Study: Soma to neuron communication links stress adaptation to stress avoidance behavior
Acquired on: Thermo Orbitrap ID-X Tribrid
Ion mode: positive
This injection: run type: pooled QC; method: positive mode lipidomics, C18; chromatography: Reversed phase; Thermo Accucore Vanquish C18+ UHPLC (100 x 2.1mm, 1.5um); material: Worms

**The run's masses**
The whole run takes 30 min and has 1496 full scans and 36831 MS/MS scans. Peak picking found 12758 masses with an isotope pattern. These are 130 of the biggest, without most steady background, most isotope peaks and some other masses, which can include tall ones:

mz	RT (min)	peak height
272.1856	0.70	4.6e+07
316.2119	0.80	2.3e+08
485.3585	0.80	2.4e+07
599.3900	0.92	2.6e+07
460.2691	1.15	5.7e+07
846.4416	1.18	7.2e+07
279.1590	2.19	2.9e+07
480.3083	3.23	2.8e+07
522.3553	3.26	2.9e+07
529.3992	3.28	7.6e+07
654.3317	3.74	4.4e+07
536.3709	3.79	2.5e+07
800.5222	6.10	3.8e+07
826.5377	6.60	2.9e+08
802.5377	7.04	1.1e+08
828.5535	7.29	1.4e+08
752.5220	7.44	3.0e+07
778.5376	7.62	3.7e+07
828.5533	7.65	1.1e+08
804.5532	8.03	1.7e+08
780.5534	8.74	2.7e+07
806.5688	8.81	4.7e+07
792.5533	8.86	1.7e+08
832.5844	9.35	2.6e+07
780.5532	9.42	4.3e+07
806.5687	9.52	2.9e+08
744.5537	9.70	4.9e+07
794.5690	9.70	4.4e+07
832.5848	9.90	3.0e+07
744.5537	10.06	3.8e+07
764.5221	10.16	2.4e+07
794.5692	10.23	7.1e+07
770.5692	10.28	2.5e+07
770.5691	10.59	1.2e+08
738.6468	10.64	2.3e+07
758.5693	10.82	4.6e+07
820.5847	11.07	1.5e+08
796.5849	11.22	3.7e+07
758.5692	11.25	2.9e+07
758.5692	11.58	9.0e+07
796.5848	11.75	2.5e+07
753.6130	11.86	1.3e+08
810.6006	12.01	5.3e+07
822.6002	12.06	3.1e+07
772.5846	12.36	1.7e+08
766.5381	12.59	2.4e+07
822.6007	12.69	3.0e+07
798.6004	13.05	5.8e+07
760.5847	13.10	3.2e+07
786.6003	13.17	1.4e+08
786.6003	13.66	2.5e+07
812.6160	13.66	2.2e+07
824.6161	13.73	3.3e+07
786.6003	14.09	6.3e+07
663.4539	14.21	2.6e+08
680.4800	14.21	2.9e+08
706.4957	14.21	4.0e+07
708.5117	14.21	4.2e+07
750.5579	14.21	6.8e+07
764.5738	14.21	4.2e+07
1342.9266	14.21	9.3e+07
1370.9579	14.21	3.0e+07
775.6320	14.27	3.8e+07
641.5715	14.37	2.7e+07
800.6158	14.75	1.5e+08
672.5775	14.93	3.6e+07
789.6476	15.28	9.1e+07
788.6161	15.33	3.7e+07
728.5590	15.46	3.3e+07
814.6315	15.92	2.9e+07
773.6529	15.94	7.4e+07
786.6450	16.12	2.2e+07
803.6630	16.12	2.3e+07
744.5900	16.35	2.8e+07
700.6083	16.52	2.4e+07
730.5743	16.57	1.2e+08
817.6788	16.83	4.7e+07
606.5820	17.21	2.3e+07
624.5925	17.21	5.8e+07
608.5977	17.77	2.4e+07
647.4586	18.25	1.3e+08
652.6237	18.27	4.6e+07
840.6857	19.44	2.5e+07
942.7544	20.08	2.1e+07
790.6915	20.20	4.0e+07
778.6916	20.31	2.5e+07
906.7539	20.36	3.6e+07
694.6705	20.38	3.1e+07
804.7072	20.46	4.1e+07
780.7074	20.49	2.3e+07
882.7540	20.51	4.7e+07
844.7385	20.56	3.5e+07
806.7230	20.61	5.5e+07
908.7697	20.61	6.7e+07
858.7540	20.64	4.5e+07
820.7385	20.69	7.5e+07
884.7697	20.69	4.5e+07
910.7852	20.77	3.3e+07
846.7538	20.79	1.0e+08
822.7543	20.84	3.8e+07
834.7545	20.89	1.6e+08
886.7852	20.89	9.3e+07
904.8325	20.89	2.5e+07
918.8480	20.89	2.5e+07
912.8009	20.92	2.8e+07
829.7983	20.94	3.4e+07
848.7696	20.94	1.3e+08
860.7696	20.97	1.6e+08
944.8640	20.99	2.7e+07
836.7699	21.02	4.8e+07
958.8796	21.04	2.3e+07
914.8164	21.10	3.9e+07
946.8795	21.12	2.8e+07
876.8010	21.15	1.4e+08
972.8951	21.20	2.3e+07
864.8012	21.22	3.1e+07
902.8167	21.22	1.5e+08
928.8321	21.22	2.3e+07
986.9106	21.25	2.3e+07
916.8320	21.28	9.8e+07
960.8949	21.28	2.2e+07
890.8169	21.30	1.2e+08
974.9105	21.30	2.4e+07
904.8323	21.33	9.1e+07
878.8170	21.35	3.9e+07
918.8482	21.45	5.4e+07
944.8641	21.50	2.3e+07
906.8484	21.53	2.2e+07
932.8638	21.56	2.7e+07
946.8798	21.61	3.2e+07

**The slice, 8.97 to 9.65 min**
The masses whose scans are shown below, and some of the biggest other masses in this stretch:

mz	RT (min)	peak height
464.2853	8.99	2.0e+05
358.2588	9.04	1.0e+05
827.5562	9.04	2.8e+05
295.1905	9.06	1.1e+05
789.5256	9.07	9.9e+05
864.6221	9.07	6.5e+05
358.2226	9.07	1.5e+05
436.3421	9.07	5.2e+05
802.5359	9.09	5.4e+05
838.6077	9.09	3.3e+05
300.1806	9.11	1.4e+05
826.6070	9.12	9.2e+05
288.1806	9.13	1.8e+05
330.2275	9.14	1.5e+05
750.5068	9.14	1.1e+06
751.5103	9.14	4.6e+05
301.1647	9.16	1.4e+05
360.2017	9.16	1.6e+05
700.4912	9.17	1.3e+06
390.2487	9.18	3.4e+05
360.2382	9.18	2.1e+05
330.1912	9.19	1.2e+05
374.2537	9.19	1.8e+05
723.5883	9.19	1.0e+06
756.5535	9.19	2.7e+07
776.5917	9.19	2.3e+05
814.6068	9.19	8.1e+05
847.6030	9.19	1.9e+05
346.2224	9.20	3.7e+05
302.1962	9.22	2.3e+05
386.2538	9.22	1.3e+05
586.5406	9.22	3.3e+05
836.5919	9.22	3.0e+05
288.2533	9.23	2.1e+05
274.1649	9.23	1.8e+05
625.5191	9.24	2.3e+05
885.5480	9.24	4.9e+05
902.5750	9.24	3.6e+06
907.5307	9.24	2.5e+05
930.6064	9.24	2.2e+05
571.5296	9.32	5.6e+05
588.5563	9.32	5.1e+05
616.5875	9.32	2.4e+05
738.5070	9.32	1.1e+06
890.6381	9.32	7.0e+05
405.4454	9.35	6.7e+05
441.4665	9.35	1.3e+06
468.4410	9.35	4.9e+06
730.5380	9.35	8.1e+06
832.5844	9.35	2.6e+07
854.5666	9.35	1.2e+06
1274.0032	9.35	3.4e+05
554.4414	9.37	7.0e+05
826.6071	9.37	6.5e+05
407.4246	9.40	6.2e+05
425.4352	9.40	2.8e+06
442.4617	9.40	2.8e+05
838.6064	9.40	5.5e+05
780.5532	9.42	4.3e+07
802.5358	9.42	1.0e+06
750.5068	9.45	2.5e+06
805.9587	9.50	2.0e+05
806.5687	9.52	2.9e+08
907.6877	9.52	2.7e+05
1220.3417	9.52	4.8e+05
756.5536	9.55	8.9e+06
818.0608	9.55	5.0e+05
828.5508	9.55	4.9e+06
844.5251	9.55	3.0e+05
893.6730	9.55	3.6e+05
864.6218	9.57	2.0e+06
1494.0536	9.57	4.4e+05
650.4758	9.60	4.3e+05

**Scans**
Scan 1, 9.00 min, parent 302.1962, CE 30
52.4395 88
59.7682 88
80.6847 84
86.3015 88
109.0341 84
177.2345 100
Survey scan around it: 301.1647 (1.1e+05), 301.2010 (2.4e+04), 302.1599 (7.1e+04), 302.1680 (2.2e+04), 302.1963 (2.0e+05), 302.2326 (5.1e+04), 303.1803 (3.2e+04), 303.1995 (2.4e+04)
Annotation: Best ion formula, uncertain: C15H28NO5+. A better scan would help confirm this. Much of the strong signal is not assigned to this ion.

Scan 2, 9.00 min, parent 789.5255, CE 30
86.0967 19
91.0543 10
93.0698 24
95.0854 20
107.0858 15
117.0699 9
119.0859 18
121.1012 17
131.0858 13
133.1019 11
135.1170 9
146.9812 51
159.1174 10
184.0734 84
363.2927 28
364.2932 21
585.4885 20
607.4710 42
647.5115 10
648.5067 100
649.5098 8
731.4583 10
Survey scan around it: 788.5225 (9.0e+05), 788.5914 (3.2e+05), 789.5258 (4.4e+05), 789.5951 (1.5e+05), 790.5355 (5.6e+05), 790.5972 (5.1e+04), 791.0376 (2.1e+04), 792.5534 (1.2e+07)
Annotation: Composition C45H75NO8P+; not identified further. Class: Glycerophospholipids. The selected precursor is its M+1 isotope peak.

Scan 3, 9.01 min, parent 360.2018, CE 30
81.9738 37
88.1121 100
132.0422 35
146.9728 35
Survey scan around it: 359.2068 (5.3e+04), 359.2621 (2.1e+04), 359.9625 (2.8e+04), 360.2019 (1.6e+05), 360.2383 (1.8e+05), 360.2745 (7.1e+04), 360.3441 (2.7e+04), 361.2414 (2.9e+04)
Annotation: Best ion formula, uncertain: C17H30NO7+. This ion alone may not settle the call. The spectrum may be mixed.
Assigned peaks:
- 88.1121 C5H14N+

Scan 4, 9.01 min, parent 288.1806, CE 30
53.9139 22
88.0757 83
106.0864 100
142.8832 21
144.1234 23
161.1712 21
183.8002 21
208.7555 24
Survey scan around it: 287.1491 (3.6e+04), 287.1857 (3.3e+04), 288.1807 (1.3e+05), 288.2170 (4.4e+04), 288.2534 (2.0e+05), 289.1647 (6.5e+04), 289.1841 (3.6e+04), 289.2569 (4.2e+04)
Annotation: Composition C14H26NO5+; not identified further. A better scan would help confirm this. The spectrum may be mixed.
Assigned peaks:
- 88.0757 C4H10NO+
- 106.0864 C4H12NO2+

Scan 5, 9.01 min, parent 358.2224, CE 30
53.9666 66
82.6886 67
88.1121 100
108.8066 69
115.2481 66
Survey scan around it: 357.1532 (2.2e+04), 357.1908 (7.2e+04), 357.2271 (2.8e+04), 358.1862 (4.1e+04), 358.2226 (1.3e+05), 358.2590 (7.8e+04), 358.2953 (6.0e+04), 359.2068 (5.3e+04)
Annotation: Best ion formula, uncertain: C18H32NO6+. This ion alone may not settle the call. Much of the strong signal is not assigned to this ion. The spectrum may be mixed.

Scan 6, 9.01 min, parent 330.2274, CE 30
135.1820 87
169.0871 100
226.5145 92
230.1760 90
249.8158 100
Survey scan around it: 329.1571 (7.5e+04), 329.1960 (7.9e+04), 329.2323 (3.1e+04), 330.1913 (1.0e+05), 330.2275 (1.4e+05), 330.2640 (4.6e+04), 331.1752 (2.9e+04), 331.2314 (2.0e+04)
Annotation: Best ion formula, uncertain: C17H32NO5+. A better scan would help confirm this. Much of the strong signal is not assigned to this ion. The spectrum may be mixed.

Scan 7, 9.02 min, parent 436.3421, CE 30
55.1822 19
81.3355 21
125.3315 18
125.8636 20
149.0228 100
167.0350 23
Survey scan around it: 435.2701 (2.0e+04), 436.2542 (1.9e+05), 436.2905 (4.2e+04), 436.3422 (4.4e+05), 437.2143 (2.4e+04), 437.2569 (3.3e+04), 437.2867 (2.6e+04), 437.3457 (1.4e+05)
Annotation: Composition C26H46NO4+; not identified further.

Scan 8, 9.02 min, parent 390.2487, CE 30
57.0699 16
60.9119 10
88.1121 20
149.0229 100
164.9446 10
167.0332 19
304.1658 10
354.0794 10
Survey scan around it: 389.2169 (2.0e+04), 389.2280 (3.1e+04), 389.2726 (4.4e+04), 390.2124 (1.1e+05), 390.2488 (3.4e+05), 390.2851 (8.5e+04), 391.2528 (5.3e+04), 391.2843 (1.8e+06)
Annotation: By mass alone: 88.1121 C5H14N+, 57.0699 C4H9+. No confident formula. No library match.

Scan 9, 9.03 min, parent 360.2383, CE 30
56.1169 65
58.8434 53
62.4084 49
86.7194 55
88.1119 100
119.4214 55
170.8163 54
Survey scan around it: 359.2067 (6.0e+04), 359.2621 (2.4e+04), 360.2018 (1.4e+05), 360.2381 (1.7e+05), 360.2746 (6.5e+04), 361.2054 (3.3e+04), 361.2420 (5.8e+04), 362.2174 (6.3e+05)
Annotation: Best ion formula, uncertain: C18H34NO6+. A better scan would help confirm this. Much of the strong signal is not assigned to this ion. The spectrum may be mixed.

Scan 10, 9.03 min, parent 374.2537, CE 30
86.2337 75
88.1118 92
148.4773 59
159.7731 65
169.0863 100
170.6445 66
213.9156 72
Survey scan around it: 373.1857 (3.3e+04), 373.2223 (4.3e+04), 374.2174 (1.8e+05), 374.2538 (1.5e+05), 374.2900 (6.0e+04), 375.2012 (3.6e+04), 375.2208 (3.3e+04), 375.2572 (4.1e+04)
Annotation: Best ion formula, uncertain: C19H36NO6+. Much of the strong signal is not assigned to this ion. The spectrum may be mixed.

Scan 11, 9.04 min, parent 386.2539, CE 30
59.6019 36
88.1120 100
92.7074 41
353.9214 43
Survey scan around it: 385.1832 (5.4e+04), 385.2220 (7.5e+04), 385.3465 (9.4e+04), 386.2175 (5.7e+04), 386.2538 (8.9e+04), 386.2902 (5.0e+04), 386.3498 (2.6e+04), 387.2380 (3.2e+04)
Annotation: Best ion formula, uncertain: C20H36NO6+. A better scan would help confirm this. The spectrum may be mixed.

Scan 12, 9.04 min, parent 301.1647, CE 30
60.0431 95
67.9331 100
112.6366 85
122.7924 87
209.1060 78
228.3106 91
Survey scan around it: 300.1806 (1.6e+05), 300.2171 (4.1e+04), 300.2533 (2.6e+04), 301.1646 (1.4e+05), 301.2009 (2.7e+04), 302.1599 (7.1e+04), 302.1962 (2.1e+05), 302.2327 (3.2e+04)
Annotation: Best ion formula, uncertain: C15H25O6+. This ion alone may not settle the call. Much of the strong signal is not assigned to this ion.

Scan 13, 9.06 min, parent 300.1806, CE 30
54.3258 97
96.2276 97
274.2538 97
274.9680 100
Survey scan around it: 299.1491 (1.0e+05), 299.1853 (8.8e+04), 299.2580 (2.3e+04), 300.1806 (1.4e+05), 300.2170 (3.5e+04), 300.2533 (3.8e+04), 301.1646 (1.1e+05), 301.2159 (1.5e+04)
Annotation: Best ion formula, uncertain: C15H26NO5+. A better scan would help confirm this. Much of the strong signal is not assigned to this ion.

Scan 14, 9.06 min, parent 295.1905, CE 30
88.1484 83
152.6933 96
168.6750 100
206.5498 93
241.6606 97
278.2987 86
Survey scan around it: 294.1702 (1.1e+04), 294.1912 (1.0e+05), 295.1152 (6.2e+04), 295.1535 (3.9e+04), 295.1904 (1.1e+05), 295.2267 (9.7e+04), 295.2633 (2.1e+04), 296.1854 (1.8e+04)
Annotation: Composition C17H27O4+; not identified further. A better scan would help confirm this. Much of the strong signal is not assigned to this ion. The spectrum may be mixed.

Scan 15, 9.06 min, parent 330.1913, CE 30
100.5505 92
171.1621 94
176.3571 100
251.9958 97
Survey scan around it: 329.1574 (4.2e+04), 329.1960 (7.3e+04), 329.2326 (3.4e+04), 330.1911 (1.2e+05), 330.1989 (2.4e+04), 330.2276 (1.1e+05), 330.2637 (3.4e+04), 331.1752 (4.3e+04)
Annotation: Best ion formula, uncertain: C16H28NO6+. A better scan would help confirm this. Much of the strong signal is not assigned to this ion. The spectrum may be mixed.

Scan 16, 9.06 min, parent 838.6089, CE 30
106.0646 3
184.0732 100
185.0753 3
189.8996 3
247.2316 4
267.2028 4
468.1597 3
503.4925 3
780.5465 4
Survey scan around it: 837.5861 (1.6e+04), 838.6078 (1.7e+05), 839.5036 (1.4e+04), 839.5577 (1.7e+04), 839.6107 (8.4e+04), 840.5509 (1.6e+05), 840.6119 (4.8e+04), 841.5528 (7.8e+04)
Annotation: Best ion formula, uncertain: C46H85N3O8P+. This ion alone may not settle the call.
Assigned peaks:
- 184.0732 C5H15NO4P+

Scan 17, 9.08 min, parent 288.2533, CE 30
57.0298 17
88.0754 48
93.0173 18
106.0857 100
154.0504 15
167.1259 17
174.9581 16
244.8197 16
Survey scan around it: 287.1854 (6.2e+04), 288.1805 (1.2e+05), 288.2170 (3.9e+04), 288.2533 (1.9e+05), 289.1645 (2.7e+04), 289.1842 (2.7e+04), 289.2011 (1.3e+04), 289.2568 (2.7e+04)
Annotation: [M+H]+ of C16H33NO3; a weak lead is Lauryl diethanolamide, CCCCCCCCCCCC(=O)N(CCO)CCO or something close to it. Class: Fatty Acyls.
Assigned peaks:
- 88.0754 C4H10NO+
- 106.0857 C4H12NO2+

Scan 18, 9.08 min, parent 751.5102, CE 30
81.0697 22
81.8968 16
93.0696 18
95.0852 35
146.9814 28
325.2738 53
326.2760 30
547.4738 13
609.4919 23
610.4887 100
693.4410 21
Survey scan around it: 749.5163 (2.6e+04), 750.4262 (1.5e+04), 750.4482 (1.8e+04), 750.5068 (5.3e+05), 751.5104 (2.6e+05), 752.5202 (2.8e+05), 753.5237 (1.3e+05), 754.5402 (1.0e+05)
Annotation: Composition C42H73NO8P+; not identified further. The selected precursor is its M+1 isotope peak.

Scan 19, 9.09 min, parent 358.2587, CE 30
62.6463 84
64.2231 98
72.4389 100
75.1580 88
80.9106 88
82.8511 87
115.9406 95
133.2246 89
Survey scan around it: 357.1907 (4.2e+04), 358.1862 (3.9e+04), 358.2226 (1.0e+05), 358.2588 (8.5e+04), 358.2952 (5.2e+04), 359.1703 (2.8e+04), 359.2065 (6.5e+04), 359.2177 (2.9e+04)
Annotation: Best ion formula, uncertain: C19H36NO5+. This ion alone may not settle the call. Much of the strong signal is not assigned to this ion. The spectrum may be mixed.

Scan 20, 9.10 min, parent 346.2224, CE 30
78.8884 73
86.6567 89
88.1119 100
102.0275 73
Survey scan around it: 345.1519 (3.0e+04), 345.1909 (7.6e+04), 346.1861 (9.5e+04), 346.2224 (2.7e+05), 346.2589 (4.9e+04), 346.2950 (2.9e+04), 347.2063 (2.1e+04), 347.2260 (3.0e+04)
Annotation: Best ion formula, uncertain: C17H32NO6+. A better scan would help confirm this. Much of the strong signal is not assigned to this ion.

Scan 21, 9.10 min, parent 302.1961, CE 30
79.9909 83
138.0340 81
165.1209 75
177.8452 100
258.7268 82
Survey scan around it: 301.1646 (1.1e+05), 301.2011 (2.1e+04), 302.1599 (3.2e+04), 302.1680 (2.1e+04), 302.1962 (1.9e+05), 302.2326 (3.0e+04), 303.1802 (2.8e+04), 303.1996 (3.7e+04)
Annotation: Best ion formula, uncertain: C15H28NO5+. A better scan would help confirm this. Much of the strong signal is not assigned to this ion.

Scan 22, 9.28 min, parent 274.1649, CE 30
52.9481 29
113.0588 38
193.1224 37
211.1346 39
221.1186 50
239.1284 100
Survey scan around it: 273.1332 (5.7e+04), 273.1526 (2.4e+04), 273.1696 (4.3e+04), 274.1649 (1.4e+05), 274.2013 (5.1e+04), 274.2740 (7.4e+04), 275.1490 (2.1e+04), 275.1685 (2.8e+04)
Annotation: Likely formula C13H20O5 ([M+NH4]+, ion C13H24NO5+).
Assigned peaks:
- 113.0588 C6H9O2+
- 193.1224 C12H17O2+
- 239.1284 C13H19O4+ (H2O + NH3 lost)

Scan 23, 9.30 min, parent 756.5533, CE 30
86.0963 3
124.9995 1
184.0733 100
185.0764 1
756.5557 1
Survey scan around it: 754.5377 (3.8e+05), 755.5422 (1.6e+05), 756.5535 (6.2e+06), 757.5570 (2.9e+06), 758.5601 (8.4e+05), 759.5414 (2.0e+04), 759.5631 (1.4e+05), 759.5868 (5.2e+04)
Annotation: Likely formula C42H78NO8P ([M+H]+, ion C42H79NO8P+). Class: Glycerophospholipids.
Assigned peaks:
- 184.0733 C5H15NO4P+
- 756.5557 precursor

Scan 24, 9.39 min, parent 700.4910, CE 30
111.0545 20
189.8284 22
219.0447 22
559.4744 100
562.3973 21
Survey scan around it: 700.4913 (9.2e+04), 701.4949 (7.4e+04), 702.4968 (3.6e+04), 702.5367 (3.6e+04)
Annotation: phosphatidylethanolamine; PE 33:3; C38H70NO8P; [M+H]+. Sum composition; the individual chains are not resolved.

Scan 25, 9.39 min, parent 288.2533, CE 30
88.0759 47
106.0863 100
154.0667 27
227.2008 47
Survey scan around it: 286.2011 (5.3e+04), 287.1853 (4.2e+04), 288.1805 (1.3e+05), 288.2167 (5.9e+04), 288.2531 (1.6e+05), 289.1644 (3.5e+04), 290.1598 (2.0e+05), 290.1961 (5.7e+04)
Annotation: [M+H]+ of C16H33NO3: Lauryl diethanolamide, CCCCCCCCCCCC(=O)N(CCO)CCO, or an isomer much like it. Class: Fatty Acyls.
Assigned peaks:
- 88.0759 C4H10NO+
- 106.0863 C4H12NO2+
- 227.2008 C14H27O2+ (C2H7NO lost)
Ranked candidates for C16H33NO3 [M+H]+:
- 16% Lauryl diethanolamide, CCCCCCCCCCCC(=O)N(CCO)CCO
- 84% not listed

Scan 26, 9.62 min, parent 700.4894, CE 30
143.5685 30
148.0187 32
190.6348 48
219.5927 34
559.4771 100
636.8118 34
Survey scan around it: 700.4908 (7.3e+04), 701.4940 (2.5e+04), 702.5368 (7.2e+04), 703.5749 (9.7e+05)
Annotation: Composition C38H71NO8P+; not identified further. A better scan would help confirm this. Much of the strong signal is not assigned to this ion.

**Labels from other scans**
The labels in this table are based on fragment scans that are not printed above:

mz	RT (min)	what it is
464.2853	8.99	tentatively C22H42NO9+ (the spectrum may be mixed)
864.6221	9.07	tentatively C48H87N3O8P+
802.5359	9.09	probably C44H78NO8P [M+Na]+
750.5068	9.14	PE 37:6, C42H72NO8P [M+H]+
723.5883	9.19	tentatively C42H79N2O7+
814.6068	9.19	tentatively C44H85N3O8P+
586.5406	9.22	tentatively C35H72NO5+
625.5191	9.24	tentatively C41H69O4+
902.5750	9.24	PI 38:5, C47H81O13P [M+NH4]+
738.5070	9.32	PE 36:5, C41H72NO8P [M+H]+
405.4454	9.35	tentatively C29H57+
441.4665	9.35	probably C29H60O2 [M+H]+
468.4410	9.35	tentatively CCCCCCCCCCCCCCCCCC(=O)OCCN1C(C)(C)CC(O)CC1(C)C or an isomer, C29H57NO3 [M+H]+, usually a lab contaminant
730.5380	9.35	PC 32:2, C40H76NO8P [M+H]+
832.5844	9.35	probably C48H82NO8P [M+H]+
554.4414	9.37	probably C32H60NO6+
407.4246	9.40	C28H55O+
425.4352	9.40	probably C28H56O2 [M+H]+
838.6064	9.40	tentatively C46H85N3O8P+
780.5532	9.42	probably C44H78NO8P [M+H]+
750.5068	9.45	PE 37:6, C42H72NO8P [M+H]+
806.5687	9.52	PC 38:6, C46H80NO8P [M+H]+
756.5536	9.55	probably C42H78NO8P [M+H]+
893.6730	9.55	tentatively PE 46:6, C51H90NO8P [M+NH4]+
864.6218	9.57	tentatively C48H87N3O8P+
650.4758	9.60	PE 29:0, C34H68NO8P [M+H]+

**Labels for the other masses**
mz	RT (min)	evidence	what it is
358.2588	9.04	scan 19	tentatively C19H36NO5+ (the spectrum may be mixed)
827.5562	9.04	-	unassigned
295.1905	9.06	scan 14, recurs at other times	probably C17H27O4+ (the spectrum may be mixed) (perhaps background, or a peak's tail)
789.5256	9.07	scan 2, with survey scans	probably an isotope peak of 788.5223
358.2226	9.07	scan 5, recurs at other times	tentatively C18H32NO6+ (the spectrum may be mixed) (perhaps background, or a peak's tail)
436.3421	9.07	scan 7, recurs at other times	probably C26H46NO4+ (perhaps background, or a peak's tail)
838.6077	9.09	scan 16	tentatively C46H85N3O8P+
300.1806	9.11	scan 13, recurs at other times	tentatively C15H26NO5+ (the spectrum may be mixed) (perhaps background, or a peak's tail)
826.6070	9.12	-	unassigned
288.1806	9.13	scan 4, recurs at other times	probably C14H26NO5+ (the spectrum may be mixed) (perhaps background, or a peak's tail)
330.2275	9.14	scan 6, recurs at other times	tentatively C17H32NO5+ (the spectrum may be mixed) (perhaps background, or a peak's tail)
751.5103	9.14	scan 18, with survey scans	probably an isotope peak of 750.5068
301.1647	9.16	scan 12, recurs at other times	tentatively C15H25O6+ (the spectrum may be mixed) (perhaps background, or a peak's tail)
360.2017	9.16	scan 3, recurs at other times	tentatively C17H30NO7+ (the spectrum may be mixed) (perhaps background, or a peak's tail)
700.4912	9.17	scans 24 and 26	PE 33:3, C38H70NO8P [M+H]+
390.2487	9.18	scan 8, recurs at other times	unassigned (perhaps background, or a peak's tail)
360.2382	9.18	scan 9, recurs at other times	tentatively C18H34NO6+ (the spectrum may be mixed) (perhaps background, or a peak's tail)
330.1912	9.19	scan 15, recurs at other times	tentatively C16H28NO6+ (the spectrum may be mixed) (perhaps background, or a peak's tail)
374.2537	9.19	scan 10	tentatively C19H36NO6+ (the spectrum may be mixed)
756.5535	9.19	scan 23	probably C42H78NO8P [M+H]+
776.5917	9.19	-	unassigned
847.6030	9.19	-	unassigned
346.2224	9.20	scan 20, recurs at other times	tentatively C17H32NO6+ (the spectrum may be mixed) (perhaps background, or a peak's tail)
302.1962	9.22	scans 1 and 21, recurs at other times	tentatively C15H28NO5+ (the spectrum may be mixed) (perhaps background, or a peak's tail)
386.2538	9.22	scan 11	tentatively C20H36NO6+ (the spectrum may be mixed)
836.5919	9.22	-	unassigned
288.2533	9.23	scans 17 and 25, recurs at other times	Lauryl diethanolamide or an isomer, C16H33NO3 [M+H]+, usually a lab contaminant (perhaps background, or a peak's tail)
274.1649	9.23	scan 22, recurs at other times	probably C13H20O5 [M+NH4]+ (perhaps background, or a peak's tail)
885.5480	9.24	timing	probably [M+H]+ of the molecule that gives 902.5750 (PI 38:5)
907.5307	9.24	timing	probably [M+Na]+ of the molecule that gives 902.5750 (PI 38:5)
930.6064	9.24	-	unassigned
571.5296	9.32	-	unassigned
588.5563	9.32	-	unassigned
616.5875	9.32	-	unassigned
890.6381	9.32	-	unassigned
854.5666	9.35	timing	probably [M+Na]+ of the molecule that gives 832.5844 (C48H82NO8P)
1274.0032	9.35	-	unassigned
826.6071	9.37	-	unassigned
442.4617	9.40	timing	probably [M+NH4]+ of the molecule that gives 425.4352 (C28H56O2)
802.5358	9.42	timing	probably [M+Na]+ of the molecule that gives 780.5532 (C44H78NO8P)
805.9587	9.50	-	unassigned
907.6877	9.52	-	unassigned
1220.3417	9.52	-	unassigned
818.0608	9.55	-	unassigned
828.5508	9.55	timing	probably [M+Na]+ of the molecule that gives 806.5687 (PC 38:6)
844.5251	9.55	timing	probably [M+K]+ of the molecule that gives 806.5687 (PC 38:6)
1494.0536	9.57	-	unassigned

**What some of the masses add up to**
- At 9.24 min, 3 masses probably come from one molecule, PI 38:5 (C47H81O13P): 902.5750 [M+NH4]+, 885.5480 [M+H]+ and 907.5307 [M+Na]+.
- At 9.35 min, 2 masses probably come from one molecule, C48H82NO8P: 832.5844 [M+H]+ and 854.5666 [M+Na]+.
- At 9.40 min, 2 masses probably come from one molecule, C28H56O2: 425.4352 [M+H]+ and 442.4617 [M+NH4]+.
- At 9.42 min, 2 masses probably come from one molecule, C44H78NO8P: 780.5532 [M+H]+ and 802.5358 [M+Na]+.
- At 9.52 min, 3 masses probably come from one molecule, PC 38:6 (C46H80NO8P): 806.5687 [M+H]+, 828.5508 [M+Na]+ and 844.5251 [M+K]+.